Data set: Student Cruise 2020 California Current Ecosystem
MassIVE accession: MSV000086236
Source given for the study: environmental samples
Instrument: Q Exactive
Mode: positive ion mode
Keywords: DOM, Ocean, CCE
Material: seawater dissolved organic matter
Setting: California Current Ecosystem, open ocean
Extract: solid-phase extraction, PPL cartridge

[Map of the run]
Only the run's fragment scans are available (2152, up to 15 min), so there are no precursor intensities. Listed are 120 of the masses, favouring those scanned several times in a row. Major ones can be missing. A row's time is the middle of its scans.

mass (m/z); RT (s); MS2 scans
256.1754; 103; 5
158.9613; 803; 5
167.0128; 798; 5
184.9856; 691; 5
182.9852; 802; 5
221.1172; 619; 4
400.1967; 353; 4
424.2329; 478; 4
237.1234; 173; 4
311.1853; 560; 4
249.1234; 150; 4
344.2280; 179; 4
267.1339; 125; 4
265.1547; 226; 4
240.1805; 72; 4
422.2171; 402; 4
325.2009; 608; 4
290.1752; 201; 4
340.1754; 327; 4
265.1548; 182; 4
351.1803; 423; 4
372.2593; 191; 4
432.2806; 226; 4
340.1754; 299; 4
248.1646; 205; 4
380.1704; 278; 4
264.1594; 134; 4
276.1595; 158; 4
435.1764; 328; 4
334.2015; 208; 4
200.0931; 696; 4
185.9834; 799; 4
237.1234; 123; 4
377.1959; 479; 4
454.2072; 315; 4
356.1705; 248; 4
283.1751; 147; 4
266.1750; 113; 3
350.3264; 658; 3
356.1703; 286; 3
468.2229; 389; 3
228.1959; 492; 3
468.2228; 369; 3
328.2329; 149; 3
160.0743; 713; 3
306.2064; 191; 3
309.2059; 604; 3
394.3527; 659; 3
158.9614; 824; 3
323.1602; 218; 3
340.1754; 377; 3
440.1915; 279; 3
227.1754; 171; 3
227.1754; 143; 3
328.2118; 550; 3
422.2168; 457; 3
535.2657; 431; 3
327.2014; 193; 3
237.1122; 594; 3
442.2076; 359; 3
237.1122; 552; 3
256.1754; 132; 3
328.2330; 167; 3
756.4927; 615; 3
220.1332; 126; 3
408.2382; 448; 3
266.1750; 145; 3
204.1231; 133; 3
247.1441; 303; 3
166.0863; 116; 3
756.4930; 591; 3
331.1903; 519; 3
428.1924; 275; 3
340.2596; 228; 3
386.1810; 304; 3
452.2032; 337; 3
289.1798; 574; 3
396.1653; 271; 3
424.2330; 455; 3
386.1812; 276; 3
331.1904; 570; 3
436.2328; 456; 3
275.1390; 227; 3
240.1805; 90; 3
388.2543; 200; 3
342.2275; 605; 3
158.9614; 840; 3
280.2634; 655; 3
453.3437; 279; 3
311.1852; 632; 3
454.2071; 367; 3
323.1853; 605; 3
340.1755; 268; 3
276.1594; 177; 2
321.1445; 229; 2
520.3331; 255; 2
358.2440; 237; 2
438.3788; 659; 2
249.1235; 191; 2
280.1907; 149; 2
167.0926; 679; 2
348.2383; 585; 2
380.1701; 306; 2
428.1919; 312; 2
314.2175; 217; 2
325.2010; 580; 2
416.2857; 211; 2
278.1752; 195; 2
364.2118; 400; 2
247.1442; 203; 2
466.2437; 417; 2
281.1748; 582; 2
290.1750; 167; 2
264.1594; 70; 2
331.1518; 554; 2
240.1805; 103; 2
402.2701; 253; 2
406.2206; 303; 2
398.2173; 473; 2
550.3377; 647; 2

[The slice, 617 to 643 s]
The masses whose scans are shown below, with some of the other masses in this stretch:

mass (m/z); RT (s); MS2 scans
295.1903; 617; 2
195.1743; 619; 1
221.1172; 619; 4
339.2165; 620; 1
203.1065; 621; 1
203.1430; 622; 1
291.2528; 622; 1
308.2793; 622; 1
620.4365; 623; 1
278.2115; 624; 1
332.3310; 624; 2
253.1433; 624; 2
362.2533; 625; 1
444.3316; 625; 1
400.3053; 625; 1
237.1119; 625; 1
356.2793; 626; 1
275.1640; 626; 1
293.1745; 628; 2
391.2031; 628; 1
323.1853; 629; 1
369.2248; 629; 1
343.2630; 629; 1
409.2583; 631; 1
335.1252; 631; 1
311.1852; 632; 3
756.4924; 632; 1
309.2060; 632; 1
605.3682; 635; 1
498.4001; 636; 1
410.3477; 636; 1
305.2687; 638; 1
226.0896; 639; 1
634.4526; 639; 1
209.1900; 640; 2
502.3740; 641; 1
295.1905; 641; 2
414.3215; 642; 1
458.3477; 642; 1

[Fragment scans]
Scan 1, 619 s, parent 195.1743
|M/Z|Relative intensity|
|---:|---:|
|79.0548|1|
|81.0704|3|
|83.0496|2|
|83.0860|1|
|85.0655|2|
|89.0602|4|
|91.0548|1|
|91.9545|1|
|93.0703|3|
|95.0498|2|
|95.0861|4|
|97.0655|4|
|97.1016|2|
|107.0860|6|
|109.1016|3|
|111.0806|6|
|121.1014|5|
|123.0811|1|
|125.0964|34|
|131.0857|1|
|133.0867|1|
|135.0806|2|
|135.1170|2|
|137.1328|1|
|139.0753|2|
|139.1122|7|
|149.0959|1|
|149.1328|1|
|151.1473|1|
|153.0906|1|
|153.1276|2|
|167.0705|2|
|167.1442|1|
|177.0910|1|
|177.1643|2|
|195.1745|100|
Ion C13H23O+, likely [M+H]+ of C13H22O; structure open.
Peak formulas, by exact mass: 79.0548: C6H7+ | 81.0704: C6H9+ | 83.0496: C5H7O+ | 85.0655: C5H9O+ | 93.0703: C7H9+ | 95.0498: C6H7O+ | 95.0861: C7H11+ | 97.0655: C6H9O+ | 97.1016: C7H13+ | 107.0860: C8H11+ | 109.1016: C8H13+ | 111.0806: C7H11O+ | 121.1014: C9H13+ | 125.0964: C8H13O+ | 135.1170: C10H15+ | 139.1122: C9H15O+ | 153.1276: C10H17O+ | 177.1643: C13H21+ | 195.1745: precursor

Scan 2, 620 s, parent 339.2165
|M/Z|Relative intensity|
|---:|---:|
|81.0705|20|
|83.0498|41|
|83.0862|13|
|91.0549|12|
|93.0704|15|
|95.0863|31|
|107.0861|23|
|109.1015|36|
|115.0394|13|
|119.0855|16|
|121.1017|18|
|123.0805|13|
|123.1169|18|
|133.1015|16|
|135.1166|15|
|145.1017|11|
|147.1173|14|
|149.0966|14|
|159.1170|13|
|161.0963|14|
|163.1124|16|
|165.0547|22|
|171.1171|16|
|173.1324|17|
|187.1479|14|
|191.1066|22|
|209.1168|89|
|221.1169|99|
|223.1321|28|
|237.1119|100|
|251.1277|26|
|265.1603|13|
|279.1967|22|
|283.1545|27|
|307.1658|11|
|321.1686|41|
Ion C19H31O5+, likely [M+H]+ of C19H30O5; structure open.
Peak formulas, by exact mass: 81.0705: C6H9+ | 83.0498: C5H7O+ | 83.0862: C6H11+ | 91.0549: C7H7+ | 93.0704: C7H9+ | 95.0863: C7H11+ | 107.0861: C8H11+ | 109.1015: C8H13+ | 115.0394: C5H7O3+ | 119.0855: C9H11+ | 121.1017: C9H13+ | 123.0805: C8H11O+ | 123.1169: C9H15+ | 133.1015: C10H13+ | 135.1166: C10H15+ | 145.1017: C11H13+ | 147.1173: C11H15+ | 149.0966: C10H13O+ | 159.1170: C12H15+ | 161.0963: C11H13O+ | 163.1124: C11H15O+ | 165.0547: C9H9O3+ | 171.1171: C13H15+ | 173.1324: C13H17+ | 187.1479: C14H19+ | 191.1066: C12H15O2+ | 279.1967: C17H27O3+ | 283.1545: C15H23O5+

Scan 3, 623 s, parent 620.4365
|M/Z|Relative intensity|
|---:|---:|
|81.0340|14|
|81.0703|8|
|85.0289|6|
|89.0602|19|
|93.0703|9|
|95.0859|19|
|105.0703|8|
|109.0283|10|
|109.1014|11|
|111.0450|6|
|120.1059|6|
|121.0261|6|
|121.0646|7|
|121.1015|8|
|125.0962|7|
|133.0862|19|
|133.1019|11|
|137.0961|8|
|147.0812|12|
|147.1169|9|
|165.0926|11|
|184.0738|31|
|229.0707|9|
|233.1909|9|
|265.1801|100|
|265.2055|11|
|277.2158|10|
Fragments with one fitting formula: 147.1169 C11H15+, 133.1019 C10H13+, 133.0862 C6H13O3+, 125.0962 C8H13O+, 121.1015 C9H13+, 111.0450 C6H7O2+, 109.1014 C8H13+, 105.0703 C8H9+, 95.0859 C7H11+, 93.0703 C7H9+, 89.0602 C4H9O2+, 85.0289 C4H5O2+, 81.0703 C6H9+, 81.0340 C5H5O+. No formula scored well. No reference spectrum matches.

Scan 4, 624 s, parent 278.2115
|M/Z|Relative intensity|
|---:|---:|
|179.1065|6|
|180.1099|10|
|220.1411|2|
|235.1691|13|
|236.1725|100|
Tentative composition C17H28NO2+. A better scan would help confirm this. Much of the strong signal is not assigned to this ion.

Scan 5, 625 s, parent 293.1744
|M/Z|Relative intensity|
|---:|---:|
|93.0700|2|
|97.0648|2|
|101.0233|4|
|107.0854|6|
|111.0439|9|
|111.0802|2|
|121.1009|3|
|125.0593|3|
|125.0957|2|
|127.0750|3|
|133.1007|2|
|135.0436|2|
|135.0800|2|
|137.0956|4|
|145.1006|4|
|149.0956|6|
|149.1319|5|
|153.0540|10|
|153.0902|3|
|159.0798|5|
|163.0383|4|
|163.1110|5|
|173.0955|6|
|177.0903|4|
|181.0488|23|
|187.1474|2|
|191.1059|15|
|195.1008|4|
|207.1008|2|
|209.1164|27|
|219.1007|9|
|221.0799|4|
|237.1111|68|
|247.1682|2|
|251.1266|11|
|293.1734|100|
Fragments with one fitting formula: 107.0854 C8H11+, 101.0233 C4H5O3+. No formula scored well. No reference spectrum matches.

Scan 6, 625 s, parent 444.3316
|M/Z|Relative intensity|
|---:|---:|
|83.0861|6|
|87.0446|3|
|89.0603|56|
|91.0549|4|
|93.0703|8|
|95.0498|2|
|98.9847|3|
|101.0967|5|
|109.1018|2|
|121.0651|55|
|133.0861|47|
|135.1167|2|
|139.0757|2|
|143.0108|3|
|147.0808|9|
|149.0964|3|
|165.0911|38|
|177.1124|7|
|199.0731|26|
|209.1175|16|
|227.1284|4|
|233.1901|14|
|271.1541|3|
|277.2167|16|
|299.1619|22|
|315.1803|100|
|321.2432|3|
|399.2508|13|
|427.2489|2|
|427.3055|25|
[M+NH4]+ of C24H42O6; a weak lead is CC(C)(C)CC(C)(C)c1ccc(OCCOCCOCCOCCOCCO)cc1 or something close to it.
Possible structures for C24H42O6 [M+NH4]+ (probability): CC(C)(C)CC(C)(C)c1ccc(OCCOCCOCCOCCOCCO)cc1: 35% | not listed: 65%
Peak formulas, by exact mass: 83.0861: C6H11+ | 91.0549: C7H7+ | 93.0703: C7H9+ | 101.0967: C6H13O+ | 121.0651: C8H9O+ | 147.0808: C10H11O+ | 165.0911: C10H13O2+ | 209.1175: C12H17O3+ | 227.1284: C12H19O4+ | 233.1901: C16H25O+ | 315.1803: C16H27O6+ | 427.3055: C24H43O6+

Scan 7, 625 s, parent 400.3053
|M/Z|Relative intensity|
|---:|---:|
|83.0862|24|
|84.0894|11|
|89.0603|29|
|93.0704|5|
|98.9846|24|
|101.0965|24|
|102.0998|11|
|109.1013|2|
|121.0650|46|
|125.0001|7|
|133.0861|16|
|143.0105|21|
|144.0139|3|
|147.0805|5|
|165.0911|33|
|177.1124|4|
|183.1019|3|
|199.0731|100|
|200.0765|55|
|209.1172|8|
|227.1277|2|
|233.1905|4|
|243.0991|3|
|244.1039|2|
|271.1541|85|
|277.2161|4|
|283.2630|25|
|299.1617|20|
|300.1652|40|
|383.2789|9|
Ion C22H42NO5+, likely [M+NH4]+ of C22H38O5; structure open.

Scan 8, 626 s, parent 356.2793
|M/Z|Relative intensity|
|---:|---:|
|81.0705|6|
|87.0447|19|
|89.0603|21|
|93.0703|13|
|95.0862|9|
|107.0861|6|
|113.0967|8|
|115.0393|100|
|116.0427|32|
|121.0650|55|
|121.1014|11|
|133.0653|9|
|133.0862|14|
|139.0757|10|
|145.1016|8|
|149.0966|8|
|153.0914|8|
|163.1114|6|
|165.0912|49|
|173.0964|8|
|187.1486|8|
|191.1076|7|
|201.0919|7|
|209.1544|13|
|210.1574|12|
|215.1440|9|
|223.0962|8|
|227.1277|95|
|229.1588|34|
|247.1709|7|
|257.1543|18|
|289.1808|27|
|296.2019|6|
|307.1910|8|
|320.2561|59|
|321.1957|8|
Tentative composition C20H38NO4+.
Peak formulas, by exact mass: 81.0705: C6H9+ | 87.0447: C4H7O2+ | 93.0703: C7H9+ | 95.0862: C7H11+ | 107.0861: C8H11+ | 113.0967: C7H13O+ | 115.0393: C5H7O3+ | 121.0650: C8H9O+ | 121.1014: C9H13+ | 133.0653: C9H9O+ | 139.0757: C8H11O2+ | 145.1016: C11H13+ | 149.0966: C10H13O+ | 153.0914: C9H13O2+ | 163.1114: C11H15O+ | 165.0912: C10H13O2+ | 173.0964: C12H13O+ | 187.1486: C14H19+ | 191.1076: C12H15O2+ | 209.1544: C13H21O2+ | 227.1277: C12H19O4+

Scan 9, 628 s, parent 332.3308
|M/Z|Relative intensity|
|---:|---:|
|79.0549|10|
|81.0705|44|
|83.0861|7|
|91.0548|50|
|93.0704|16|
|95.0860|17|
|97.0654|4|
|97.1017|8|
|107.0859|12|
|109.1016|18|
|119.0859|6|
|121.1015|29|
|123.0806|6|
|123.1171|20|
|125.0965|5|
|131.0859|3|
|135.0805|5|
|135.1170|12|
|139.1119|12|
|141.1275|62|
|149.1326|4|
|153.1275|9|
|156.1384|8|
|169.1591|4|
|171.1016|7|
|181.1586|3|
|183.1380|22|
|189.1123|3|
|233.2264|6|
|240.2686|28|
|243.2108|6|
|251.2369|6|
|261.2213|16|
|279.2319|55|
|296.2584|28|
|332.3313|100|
Ion formula C23H42N+; adduct and structure open. Likely class: Benzene and substituted derivatives.
Peak formulas, by exact mass: 79.0549: C6H7+ | 81.0705: C6H9+ | 83.0861: C6H11+ | 91.0548: C7H7+ | 93.0704: C7H9+ | 95.0860: C7H11+ | 97.1017: C7H13+ | 107.0859: C8H11+ | 109.1016: C8H13+ | 119.0859: C9H11+ | 121.1015: C9H13+ | 123.1171: C9H15+ | 131.0859: C10H11+ | 135.1170: C10H15+ | 149.1326: C11H17+ | 233.2264: C17H29+ | 240.2686: C16H34N+ | 332.3313: precursor

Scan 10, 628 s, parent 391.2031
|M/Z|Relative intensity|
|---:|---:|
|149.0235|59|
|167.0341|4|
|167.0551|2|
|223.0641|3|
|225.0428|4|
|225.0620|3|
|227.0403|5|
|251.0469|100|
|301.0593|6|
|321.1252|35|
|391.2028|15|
Ion C22H32O4P+, likely [M+H]+ of C22H31O4P; structure open. Likely class: Organic phosphoric acids and derivatives.
Peak formulas, by exact mass: 251.0469: C12H12O4P+ | 321.1252: C17H22O4P+ | 391.2028: precursor

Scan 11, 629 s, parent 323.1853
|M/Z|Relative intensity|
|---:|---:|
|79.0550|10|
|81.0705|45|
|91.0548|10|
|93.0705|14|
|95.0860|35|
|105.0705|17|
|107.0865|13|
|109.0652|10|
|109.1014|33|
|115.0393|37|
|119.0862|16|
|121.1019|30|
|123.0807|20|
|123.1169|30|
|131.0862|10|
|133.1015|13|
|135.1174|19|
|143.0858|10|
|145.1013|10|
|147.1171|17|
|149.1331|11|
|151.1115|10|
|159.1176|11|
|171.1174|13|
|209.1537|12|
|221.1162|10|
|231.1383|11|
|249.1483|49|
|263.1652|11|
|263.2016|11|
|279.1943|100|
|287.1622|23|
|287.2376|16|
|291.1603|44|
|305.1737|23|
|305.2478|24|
Tentative composition C18H27O5+.
Peak formulas, by exact mass: 79.0550: C6H7+ | 81.0705: C6H9+ | 91.0548: C7H7+ | 93.0705: C7H9+ | 95.0860: C7H11+ | 105.0705: C8H9+ | 107.0865: C8H11+ | 109.0652: C7H9O+ | 109.1014: C8H13+ | 115.0393: C5H7O3+ | 119.0862: C9H11+ | 121.1019: C9H13+ | 123.0807: C8H11O+ | 123.1169: C9H15+ | 131.0862: C10H11+ | 133.1015: C10H13+ | 135.1174: C10H15+ | 143.0858: C11H11+ | 145.1013: C11H13+ | 147.1171: C11H15+ | 149.1331: C11H17+ | 151.1115: C10H15O+ | 159.1176: C12H15+ | 171.1174: C13H15+ | 209.1537: C13H21O2+ | 231.1383: C15H19O2+ | 263.1652: C16H23O3+ | 291.1603: C17H23O4+

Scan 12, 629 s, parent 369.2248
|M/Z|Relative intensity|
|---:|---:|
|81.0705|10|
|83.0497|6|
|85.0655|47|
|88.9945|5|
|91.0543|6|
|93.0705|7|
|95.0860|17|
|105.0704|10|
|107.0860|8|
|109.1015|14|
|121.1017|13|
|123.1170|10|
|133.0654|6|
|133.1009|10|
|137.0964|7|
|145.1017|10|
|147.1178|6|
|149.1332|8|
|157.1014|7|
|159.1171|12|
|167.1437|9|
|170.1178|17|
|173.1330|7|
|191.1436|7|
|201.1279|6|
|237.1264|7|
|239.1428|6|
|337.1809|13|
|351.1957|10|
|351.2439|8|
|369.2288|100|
Fragments with one fitting formula: 173.1330 C13H17+, 167.1437 C11H19O+, 159.1171 C12H15+, 157.1014 C12H13+, 149.1332 C11H17+, 147.1178 C11H15+, 145.1017 C11H13+, 137.0964 C9H13O+, 123.1170 C9H15+, 121.1017 C9H13+, 109.1015 C8H13+, 107.0860 C8H11+, 105.0704 C8H9+, 95.0860 C7H11+, 93.0705 C7H9+, 91.0543 C7H7+, 85.0655 C5H9O+, 83.0497 C5H7O+, 81.0705 C6H9+. No formula scored well. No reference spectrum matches.

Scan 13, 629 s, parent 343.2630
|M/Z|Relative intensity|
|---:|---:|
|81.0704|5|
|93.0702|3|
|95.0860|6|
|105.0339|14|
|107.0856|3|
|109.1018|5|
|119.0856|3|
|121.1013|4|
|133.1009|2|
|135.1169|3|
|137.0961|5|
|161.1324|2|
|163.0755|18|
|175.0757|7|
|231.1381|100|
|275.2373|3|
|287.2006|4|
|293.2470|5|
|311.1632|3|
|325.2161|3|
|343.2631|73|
Ion formula C23H35O2+; adduct and structure open.
Peak formulas, by exact mass: 81.0704: C6H9+ | 95.0860: C7H11+ | 105.0339: C7H5O+ | 109.1018: C8H13+ | 137.0961: C9H13O+ | 163.0755: C10H11O2+ | 175.0757: C11H11O2+ | 231.1381: C15H19O2+ | 287.2006: C19H27O2+ | 343.2631: precursor

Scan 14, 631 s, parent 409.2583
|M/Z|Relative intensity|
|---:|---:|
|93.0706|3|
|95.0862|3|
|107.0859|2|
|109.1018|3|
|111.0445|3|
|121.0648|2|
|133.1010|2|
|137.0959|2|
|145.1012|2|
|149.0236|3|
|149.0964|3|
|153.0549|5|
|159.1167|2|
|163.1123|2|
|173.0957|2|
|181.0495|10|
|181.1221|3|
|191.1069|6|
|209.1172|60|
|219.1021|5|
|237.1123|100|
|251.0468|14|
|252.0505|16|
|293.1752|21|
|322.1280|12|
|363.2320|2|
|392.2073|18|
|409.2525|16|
Ion C23H37O6+, likely [M+H]+ of C23H36O6; structure open.
Peak formulas, by exact mass: 153.0549: C8H9O3+ | 181.0495: C9H9O4+ | 191.1069: C12H15O2+ | 209.1172: C12H17O3+ | 219.1021: C13H15O3+ | 237.1123: C13H17O4+ | 293.1752: C17H25O4+

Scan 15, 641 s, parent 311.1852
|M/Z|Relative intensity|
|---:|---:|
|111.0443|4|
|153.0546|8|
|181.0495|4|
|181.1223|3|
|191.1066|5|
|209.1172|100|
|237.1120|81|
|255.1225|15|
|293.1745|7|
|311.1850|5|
Ion C17H27O5+, likely [M+H]+ of C17H26O5; structure open.
Peak formulas, by exact mass: 111.0443: C6H7O2+ | 153.0546: C8H9O3+ | 191.1066: C12H15O2+ | 209.1172: C12H17O3+ | 311.1850: precursor

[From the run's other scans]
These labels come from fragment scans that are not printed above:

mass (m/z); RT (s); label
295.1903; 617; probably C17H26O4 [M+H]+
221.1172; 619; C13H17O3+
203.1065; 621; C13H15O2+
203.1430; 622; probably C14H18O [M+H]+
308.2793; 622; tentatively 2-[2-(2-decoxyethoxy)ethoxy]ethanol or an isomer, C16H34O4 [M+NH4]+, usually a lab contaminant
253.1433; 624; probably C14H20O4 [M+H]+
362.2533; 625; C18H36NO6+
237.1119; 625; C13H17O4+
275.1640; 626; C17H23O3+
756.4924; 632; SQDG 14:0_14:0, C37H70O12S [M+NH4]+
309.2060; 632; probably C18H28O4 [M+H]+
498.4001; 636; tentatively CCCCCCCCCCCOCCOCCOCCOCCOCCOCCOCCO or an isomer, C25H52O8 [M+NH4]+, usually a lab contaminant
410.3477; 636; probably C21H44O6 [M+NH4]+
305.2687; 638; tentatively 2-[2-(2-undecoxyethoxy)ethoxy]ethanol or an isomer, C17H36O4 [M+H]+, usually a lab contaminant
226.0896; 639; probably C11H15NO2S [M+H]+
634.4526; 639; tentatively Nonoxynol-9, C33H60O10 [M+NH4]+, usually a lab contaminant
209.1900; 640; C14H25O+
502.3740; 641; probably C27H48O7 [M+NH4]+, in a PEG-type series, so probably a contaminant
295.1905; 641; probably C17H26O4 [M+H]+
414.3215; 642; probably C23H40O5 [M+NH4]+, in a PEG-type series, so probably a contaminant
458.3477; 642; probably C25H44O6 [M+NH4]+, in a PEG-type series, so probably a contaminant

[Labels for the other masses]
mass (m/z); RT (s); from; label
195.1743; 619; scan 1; probably C13H22O [M+H]+
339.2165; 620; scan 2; probably C19H30O5 [M+H]+
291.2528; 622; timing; probably [M+H]+ of the molecule that gives 308.2793 (tentatively 2-[2-(2-decoxyethoxy)ethoxy]ethanol or an isomer), usually a lab contaminant
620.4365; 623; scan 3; unlabelled
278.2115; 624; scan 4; tentatively C17H28NO2+ (the spectrum may be mixed)
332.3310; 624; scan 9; C23H42N+
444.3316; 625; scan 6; tentatively CC(C)(C)CC(C)(C)c1ccc(OCCOCCOCCOCCOCCO)cc1 or an isomer, C24H42O6 [M+NH4]+, usually a lab contaminant
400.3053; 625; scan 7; probably C22H38O5 [M+NH4]+
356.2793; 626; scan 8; tentatively C20H38NO4+
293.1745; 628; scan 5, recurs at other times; unlabelled (perhaps background, or a peak's tail)
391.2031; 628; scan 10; probably C22H31O4P [M+H]+
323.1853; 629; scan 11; tentatively C18H27O5+
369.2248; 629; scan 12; unlabelled
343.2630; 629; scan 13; C23H35O2+
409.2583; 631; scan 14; probably C23H36O6 [M+H]+
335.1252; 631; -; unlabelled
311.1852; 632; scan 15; probably C17H26O5 [M+H]+
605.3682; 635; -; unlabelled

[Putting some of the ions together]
- At 622 s, 2 masses probably come from one molecule, tentatively 2-[2-(2-decoxyethoxy)ethoxy]ethanol or an isomer (C16H34O4), usually a lab contaminant: 308.2793 [M+NH4]+ and 291.2528 [M+H]+.